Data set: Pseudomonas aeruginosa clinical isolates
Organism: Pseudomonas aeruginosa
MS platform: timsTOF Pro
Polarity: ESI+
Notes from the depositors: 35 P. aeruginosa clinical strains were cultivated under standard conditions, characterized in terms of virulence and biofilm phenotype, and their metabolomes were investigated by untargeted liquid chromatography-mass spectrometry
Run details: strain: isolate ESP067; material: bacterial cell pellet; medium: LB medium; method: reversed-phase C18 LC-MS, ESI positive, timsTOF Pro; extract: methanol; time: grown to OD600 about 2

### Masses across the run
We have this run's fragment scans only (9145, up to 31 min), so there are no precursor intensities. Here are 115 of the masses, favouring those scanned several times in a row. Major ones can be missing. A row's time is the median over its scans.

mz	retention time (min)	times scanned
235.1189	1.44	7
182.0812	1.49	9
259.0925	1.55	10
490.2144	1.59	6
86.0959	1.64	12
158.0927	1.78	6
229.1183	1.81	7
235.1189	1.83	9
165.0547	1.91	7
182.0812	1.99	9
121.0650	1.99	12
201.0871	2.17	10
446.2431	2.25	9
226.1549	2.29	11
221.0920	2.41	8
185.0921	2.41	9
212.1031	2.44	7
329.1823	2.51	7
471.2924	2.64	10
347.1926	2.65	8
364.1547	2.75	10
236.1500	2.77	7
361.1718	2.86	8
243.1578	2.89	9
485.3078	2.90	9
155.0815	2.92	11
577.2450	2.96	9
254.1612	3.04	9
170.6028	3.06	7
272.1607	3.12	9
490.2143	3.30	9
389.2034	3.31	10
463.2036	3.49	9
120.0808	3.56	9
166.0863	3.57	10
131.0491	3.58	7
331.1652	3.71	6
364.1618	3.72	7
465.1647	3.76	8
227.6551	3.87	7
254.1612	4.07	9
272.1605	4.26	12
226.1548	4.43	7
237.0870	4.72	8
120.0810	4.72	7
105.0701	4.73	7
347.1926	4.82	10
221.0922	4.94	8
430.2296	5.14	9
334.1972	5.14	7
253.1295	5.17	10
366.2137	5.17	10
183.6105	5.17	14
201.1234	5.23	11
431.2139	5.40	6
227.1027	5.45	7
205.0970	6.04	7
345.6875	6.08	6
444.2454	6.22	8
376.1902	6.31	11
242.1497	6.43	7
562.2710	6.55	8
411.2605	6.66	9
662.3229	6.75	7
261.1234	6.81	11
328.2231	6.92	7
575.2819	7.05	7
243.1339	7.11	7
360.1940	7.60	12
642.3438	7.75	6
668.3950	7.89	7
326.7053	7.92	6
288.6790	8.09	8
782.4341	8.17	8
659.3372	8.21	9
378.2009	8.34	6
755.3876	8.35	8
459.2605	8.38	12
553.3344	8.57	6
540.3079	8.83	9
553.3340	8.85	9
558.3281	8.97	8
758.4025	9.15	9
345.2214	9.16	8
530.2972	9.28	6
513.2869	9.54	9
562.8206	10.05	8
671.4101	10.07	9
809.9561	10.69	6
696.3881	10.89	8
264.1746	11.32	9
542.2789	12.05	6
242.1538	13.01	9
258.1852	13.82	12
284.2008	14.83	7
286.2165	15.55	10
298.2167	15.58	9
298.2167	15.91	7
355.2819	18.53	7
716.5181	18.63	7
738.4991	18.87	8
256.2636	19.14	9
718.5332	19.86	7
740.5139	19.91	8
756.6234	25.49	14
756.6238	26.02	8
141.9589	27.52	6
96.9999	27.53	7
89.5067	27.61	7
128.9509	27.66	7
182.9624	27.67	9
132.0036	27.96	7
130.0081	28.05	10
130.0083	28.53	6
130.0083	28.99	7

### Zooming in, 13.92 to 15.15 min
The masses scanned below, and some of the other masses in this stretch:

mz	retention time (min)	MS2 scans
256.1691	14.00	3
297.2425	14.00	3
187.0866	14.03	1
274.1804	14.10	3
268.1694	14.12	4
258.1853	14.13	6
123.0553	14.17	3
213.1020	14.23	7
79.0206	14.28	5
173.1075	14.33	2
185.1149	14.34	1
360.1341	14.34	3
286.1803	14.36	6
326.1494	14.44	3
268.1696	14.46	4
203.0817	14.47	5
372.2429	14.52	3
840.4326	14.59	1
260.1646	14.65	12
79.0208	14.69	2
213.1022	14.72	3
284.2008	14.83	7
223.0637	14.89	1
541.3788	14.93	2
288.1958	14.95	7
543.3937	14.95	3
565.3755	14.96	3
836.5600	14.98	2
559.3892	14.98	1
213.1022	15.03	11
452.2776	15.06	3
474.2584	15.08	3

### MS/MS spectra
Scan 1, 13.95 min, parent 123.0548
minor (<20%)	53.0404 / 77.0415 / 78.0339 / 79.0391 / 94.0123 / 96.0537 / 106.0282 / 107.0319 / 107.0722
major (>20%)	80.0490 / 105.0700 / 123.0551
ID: [M+H]+ of C6H6N2O, probably Nicotinamide, NC(=O)c1cccnc1. A better scan would help confirm this.
Ranked candidates for C6H6N2O [M+H]+: Nicotinamide, NC(=O)c1cccnc1 0.73; something else 0.27
Fragment ions: 78.0339 = C5H4N+ (loss of CH3NO); 80.0490 = C5H6N+ (loss of HNCO); 106.0282 = C6H4NO+ (loss of NH3); 123.0551 = precursor

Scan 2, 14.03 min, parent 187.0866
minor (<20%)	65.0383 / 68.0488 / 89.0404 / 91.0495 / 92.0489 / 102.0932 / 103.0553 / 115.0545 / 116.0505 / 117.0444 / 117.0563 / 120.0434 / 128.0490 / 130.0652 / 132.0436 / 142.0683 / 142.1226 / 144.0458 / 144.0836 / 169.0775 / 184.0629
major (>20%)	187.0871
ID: Likely formula C11H10N2O ([M+H]+, ion C11H11N2O+).

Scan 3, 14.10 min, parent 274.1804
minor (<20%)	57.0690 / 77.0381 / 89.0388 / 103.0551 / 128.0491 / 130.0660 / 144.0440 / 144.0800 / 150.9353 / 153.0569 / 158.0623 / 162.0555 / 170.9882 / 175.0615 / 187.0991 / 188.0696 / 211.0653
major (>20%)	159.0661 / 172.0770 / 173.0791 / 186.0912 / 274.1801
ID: Likely formula C17H23NO2 ([M+H]+, ion C17H24NO2+). Likely class: Quinolines and derivatives.
Ranked candidates for C17H23NO2 [M+H]+: 2-heptyl-1-methoxy-4(1H)-quinolinone, CCCCCCCc1cc(=O)c2ccccc2n1OC 0.19; Cn1c(CCCCCCCO)cc(=O)c2ccccc21 (in silico) 0.04; 2-heptyl-3-(hydroxymethyl)-1H-quinolin-4-one, CCCCCCCc1[nH]c2ccccc2c(=O)c1CO 0.03; something else 0.74
Fragment ions: 57.0690 = C4H9+; 77.0381 = C6H5+; 89.0388 = C7H5+; 103.0551 = C8H7+; 128.0491 = C9H6N+; 130.0660 = C9H8N+; 144.0440 = C9H6NO+; 144.0800 = C10H10N+; 162.0555 = C9H8NO2+; 186.0912 = C12H12NO+ (loss of C5H12O); 187.0991 = C12H13NO+•; 274.1801 = precursor

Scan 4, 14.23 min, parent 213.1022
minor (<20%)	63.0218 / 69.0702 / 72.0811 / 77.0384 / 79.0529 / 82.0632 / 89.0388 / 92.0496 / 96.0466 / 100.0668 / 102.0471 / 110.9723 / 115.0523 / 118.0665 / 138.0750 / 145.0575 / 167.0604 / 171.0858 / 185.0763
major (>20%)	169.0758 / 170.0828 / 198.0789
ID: Likely formula C13H12N2O ([M+H]+, ion C13H13N2O+).

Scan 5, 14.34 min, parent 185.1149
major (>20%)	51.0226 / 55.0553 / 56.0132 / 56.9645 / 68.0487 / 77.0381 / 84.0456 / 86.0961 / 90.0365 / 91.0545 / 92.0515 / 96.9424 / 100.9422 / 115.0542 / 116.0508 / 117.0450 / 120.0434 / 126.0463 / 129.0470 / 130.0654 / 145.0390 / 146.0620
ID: Unassigned.

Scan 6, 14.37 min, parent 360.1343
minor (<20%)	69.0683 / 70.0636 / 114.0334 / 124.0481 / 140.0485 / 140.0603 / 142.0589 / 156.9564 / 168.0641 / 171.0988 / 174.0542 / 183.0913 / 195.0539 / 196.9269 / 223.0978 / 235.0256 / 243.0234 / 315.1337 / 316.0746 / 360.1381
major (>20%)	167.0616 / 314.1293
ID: Composition C21H18N3O3+; not identified further. A better scan would help confirm this.

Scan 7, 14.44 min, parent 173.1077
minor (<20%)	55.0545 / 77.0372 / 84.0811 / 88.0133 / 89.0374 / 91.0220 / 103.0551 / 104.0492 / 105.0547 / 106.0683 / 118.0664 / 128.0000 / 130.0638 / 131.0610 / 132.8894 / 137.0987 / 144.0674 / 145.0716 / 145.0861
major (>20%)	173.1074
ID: Tentative composition C11H13N2+.

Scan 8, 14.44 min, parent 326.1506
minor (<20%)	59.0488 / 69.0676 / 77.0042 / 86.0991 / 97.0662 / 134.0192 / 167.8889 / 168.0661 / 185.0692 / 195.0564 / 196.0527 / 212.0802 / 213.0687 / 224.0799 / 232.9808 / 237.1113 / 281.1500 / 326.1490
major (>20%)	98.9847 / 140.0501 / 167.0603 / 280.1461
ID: Tentative composition C18H20N3O3+. A better scan would help confirm this.
Fragment ions: 59.0488 = C3H7O+; 140.0501 = C10H6N+; 167.0603 = C11H7N2+; 195.0564 = C12H7N2O+; 326.1490 = precursor

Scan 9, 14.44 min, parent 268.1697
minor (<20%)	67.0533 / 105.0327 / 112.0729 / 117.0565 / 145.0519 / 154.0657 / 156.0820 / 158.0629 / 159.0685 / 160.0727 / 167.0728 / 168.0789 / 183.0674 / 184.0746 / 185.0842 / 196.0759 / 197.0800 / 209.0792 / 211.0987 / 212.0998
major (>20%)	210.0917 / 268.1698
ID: By mass alone: 154.0657 C11H8N+.

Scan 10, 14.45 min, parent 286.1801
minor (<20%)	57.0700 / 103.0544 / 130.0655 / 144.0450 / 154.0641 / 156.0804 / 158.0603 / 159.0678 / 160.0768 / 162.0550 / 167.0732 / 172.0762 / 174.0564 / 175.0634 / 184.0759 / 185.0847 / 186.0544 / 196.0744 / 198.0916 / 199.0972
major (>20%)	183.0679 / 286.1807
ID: Level 3: C18H23NO2 | [M+H]+ | CCCCCC=CCc1c(C)c(O)c2ccccc2[n+]1[O-] or isomer.
Fragment ions: 103.0544 = C8H7+; 130.0655 = C9H8N+; 144.0450 = C9H6NO+; 156.0804 = C11H10N+; 158.0603 = C10H8NO+; 159.0678 = C10H9NO+•; 162.0550 = C9H8NO2+; 172.0762 = C11H10NO+; 175.0634 = C10H9NO2+•; 183.0679 = C12H9NO+•; 184.0759 = C12H10NO+; 186.0544 = C11H8NO2+; 198.0916 = C13H12NO+ (loss of C5H12O); 286.1807 = precursor

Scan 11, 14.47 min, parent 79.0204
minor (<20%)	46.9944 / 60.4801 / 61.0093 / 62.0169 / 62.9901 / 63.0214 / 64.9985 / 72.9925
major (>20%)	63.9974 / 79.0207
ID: Composition C2H7OS+; not identified further.
Ranked candidates for C2H6OS [M+H]+: Dimethyl sulfoxide, C[S+](C)[O-] 0.09; 2-Mercaptoethanol, OCCS 0.07; methylsulfanyloxymethane, COSC 0.04; C=S(C)O 0.04; 1-sulfanylethanol, CC(O)S 0.04; something else 0.72
Fragment ions: 46.9944 = CH3S+ (loss of CH4O); 62.9901 = CH3OS+ (loss of CH4); 79.0207 = precursor

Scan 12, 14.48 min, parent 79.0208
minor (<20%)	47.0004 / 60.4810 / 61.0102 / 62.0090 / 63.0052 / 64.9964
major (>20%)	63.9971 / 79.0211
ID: [M+H]+ of C2H6OS, probably Dimethyl sulfoxide, C[S+](C)[O-].
Ranked candidates for C2H6OS [M+H]+: Dimethyl sulfoxide, C[S+](C)[O-] 0.77; something else 0.23
Fragment ions: 61.0102 = C2H5S+ (loss of H2O); 79.0211 = precursor

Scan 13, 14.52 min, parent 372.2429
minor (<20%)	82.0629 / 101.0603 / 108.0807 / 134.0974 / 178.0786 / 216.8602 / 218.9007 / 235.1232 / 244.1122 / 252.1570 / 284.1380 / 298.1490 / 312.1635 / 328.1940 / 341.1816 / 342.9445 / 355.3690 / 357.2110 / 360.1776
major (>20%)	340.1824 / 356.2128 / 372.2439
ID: Composition C25H30N3+; not identified further.
Fragment ions: 108.0807 = C7H10N+; 134.0974 = C9H12N+; 235.1232 = C16H15N2+; 244.1122 = C18H14N+; 312.1635 = C22H20N2+•; 328.1940 = C23H24N2+•; 356.2128 = C24H26N3+ (loss of CH4); 372.2439 = precursor

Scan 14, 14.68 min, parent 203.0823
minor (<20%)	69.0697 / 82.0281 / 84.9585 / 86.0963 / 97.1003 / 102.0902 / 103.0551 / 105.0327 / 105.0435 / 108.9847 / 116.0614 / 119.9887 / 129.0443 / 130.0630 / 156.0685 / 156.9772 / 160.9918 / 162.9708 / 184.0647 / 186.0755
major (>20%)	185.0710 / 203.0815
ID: [M+H]+ of C11H10N2O2, probably Vasicinone, O=c1c2ccccc2nc2n1CCC2O. A better scan would help confirm this.
Ranked candidates for C11H10N2O2 [M+H]+: Vasicinone, O=c1c2ccccc2nc2n1CCC2O 0.81; something else 0.19
Fragment ions: 82.0281 = C4H4NO+; 103.0551 = C8H7+; 105.0327 = C7H5O+ (loss of C4H6N2O); 185.0710 = C11H9N2O+ (loss of H2O); 203.0815 = precursor

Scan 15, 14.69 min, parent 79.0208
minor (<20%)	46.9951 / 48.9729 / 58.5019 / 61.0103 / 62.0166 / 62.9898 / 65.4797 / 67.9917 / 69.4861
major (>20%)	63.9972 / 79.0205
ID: [M+H]+ of C2H6OS, probably Dimethyl sulfoxide, C[S+](C)[O-].
Ranked candidates for C2H6OS [M+H]+: Dimethyl sulfoxide, C[S+](C)[O-] 0.78; something else 0.22
Fragment ions: 46.9951 = CH3S+ (loss of CH4O); 61.0103 = C2H5S+ (loss of H2O); 62.9898 = CH3OS+ (loss of CH4); 79.0205 = precursor

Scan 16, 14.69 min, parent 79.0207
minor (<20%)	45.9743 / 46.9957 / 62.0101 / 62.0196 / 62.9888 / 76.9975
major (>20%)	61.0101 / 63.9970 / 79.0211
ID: [M+H]+ of C2H6OS, probably Dimethyl sulfoxide, C[S+](C)[O-].
Ranked candidates for C2H6OS [M+H]+: Dimethyl sulfoxide, C[S+](C)[O-] 0.78; something else 0.22
Fragment ions: 46.9957 = CH3S+ (loss of CH4O); 61.0101 = C2H5S+ (loss of H2O); 79.0211 = precursor

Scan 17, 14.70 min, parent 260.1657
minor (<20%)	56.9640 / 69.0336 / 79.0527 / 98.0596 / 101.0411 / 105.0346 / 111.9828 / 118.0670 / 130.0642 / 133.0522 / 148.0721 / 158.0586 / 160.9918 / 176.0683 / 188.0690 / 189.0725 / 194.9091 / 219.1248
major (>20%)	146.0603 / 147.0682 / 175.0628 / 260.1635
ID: [M+H]+ of C16H21NO2; best candidate, uncertain: 2-heptyl-3-hydroxy-4(1H)-Quinolone, CCCCCCCc1nc2ccccc2c(O)c1O. A better scan would help confirm this.
Ranked candidates for C16H21NO2 [M+H]+: 2-heptyl-3-hydroxy-4(1H)-Quinolone, CCCCCCCc1nc2ccccc2c(O)c1O 0.59; something else 0.41
Fragment ions: 69.0336 = C4H5O+; 98.0596 = C5H8NO+; 133.0522 = C8H7NO+•; 146.0603 = C9H8NO+; 147.0682 = C9H9NO+•; 175.0628 = C10H9NO2+•; 260.1635 = precursor

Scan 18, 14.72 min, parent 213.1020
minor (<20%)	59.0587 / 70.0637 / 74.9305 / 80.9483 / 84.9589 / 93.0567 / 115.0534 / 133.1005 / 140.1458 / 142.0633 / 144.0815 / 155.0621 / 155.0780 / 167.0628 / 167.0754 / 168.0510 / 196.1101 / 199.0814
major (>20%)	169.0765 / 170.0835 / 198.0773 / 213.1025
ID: Tentatively Harmine, COc1ccc2c(c1)[nH]c1c(C)nccc12 or a related isomer (C13H12N2O, [M+H]+).

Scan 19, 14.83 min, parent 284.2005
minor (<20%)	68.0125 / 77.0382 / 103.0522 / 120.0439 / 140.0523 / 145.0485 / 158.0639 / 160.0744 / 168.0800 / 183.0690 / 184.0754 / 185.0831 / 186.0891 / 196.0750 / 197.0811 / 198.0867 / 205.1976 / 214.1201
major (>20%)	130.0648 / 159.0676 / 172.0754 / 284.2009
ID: Likely formula C19H25NO ([M+H]+, ion C19H26NO+).
Fragment ions: 68.0125 = C3H2NO+; 77.0382 = C6H5+; 120.0439 = C7H6NO+; 130.0648 = C9H8N+; 159.0676 = C10H9NO+•; 168.0800 = C12H10N+; 172.0754 = C11H10NO+; 184.0754 = C12H10NO+; 284.2009 = precursor

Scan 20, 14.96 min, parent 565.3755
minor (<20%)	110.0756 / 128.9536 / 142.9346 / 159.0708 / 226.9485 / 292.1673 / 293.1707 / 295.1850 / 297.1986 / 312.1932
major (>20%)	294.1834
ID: Composition C36H50N2NaO2+; not identified further.
Fragment ions: 292.1673 = C18H23NNaO+; 294.1834 = C18H25NNaO+

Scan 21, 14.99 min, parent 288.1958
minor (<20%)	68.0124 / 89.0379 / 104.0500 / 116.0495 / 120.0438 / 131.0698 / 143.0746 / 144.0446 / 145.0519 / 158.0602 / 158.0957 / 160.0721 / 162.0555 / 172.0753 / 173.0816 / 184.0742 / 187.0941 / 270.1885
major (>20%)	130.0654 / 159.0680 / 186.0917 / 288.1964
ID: Composition C18H26NO2+; not identified further. Likely class: Quinolines and derivatives.
Fragment ions: 116.0495 = C8H6N+; 120.0438 = C7H6NO+; 130.0654 = C9H8N+; 144.0446 = C9H6NO+; 158.0602 = C10H8NO+; 159.0680 = C10H9NO+•; 162.0555 = C9H8NO2+; 172.0753 = C11H10NO+; 186.0917 = C12H12NO+; 288.1964 = precursor

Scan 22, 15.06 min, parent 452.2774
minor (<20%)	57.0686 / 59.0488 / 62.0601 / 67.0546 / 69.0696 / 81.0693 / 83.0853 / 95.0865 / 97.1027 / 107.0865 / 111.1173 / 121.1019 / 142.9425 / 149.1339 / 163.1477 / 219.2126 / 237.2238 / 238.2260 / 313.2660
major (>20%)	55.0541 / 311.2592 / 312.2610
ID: Fragments are those of a lysophosphatidylethanolamine. Mass fits LPE 16:1, C21H42NO7P, as [M+H]+.
Fragment ions: 55.0541 = C4H7+; 62.0601 = C2H8NO+; 67.0546 = C5H7+; 69.0696 = C5H9+; 81.0693 = C6H9+; 83.0853 = C6H11+; 95.0865 = C7H11+; 107.0865 = C8H11+; 111.1173 = C8H15+; 121.1019 = C9H13+; 163.1477 = C12H19+; 311.2592 = C19H35O3+

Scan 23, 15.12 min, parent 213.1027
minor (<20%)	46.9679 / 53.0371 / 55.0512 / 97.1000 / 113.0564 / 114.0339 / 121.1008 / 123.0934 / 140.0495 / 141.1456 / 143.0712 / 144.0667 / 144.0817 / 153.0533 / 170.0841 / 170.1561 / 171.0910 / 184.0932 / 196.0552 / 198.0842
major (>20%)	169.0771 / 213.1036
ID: Likely formula C13H12N2O ([M+H]+, ion C13H13N2O+).
Ranked candidates for C13H12N2O [M+H]+: Harmine, COc1ccc2c(c1)[nH]c1c(C)nccc12 0.43; 6-Methoxyharman, COc1ccc2[nH]c3c(C)nccc3c2c1 0.13; something else 0.44
Fragment ions: 140.0495 = C10H6N+ (loss of C3H7NO); 144.0817 = C10H10N+ (loss of C3H3NO); 169.0771 = C11H9N2+ (loss of C2H4O); 170.0841 = C11H10N2+•; 171.0910 = C11H11N2+ (loss of C2H2O); 213.1036 = precursor

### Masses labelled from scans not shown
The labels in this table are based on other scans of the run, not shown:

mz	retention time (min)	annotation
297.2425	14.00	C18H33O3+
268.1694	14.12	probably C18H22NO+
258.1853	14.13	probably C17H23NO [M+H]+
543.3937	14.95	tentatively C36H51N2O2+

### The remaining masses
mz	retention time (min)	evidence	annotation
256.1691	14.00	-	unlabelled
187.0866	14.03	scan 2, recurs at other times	probably C11H10N2O [M+H]+ (perhaps background, or a peak's tail)
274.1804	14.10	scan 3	probably C17H23NO2 [M+H]+
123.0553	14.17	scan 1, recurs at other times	likely Nicotinamide, C6H6N2O [M+H]+ (perhaps background, or a peak's tail)
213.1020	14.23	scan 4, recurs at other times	probably C13H12N2O [M+H]+ (perhaps background, or a peak's tail)
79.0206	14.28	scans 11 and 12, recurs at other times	likely Dimethyl sulfoxide, C2H6OS [M+H]+, usually a lab contaminant (perhaps background, or a peak's tail)
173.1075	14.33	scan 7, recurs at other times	tentatively C11H13N2+ (perhaps background, or a peak's tail)
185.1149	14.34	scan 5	unlabelled
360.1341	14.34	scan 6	probably C21H18N3O3+
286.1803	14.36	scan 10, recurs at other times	tentatively CCCCCC=CCc1c(C)c(O)c2ccccc2[n+]1[O-] or an isomer, C18H23NO2 [M+H]+ (perhaps background, or a peak's tail)
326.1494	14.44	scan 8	tentatively C18H20N3O3+
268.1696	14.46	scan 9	unlabelled
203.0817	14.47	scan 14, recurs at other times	likely Vasicinone, C11H10N2O2 [M+H]+ (perhaps background, or a peak's tail)
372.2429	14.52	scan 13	C25H30N3+
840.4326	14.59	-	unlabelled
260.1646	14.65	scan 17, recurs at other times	tentatively 2-heptyl-3-hydroxy-4(1H)-Quinolone, C16H21NO2 [M+H]+ (perhaps background, or a peak's tail)
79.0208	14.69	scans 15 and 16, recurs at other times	likely Dimethyl sulfoxide, C2H6OS [M+H]+, usually a lab contaminant (perhaps background, or a peak's tail)
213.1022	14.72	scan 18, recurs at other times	tentatively Harmine or an isomer, C13H12N2O [M+H]+ (perhaps background, or a peak's tail)
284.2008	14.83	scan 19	probably C19H25NO [M+H]+
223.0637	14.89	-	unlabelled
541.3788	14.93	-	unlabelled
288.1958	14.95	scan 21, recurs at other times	C18H26NO2+ (perhaps background, or a peak's tail)
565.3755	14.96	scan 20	C36H50N2NaO2+
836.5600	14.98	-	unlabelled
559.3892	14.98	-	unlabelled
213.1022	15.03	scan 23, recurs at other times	probably C13H12N2O [M+H]+ (perhaps background, or a peak's tail)
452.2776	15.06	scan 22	LPE 16:1, C21H42NO7P [M+H]+
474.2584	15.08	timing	probably [M+Na]+ of the molecule that gives 452.2776 (LPE 16:1)

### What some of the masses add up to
- At 15.06 min, 2 masses probably come from one molecule, LPE 16:1 (C21H42NO7P): 452.2776 [M+H]+ and 474.2584 [M+Na]+.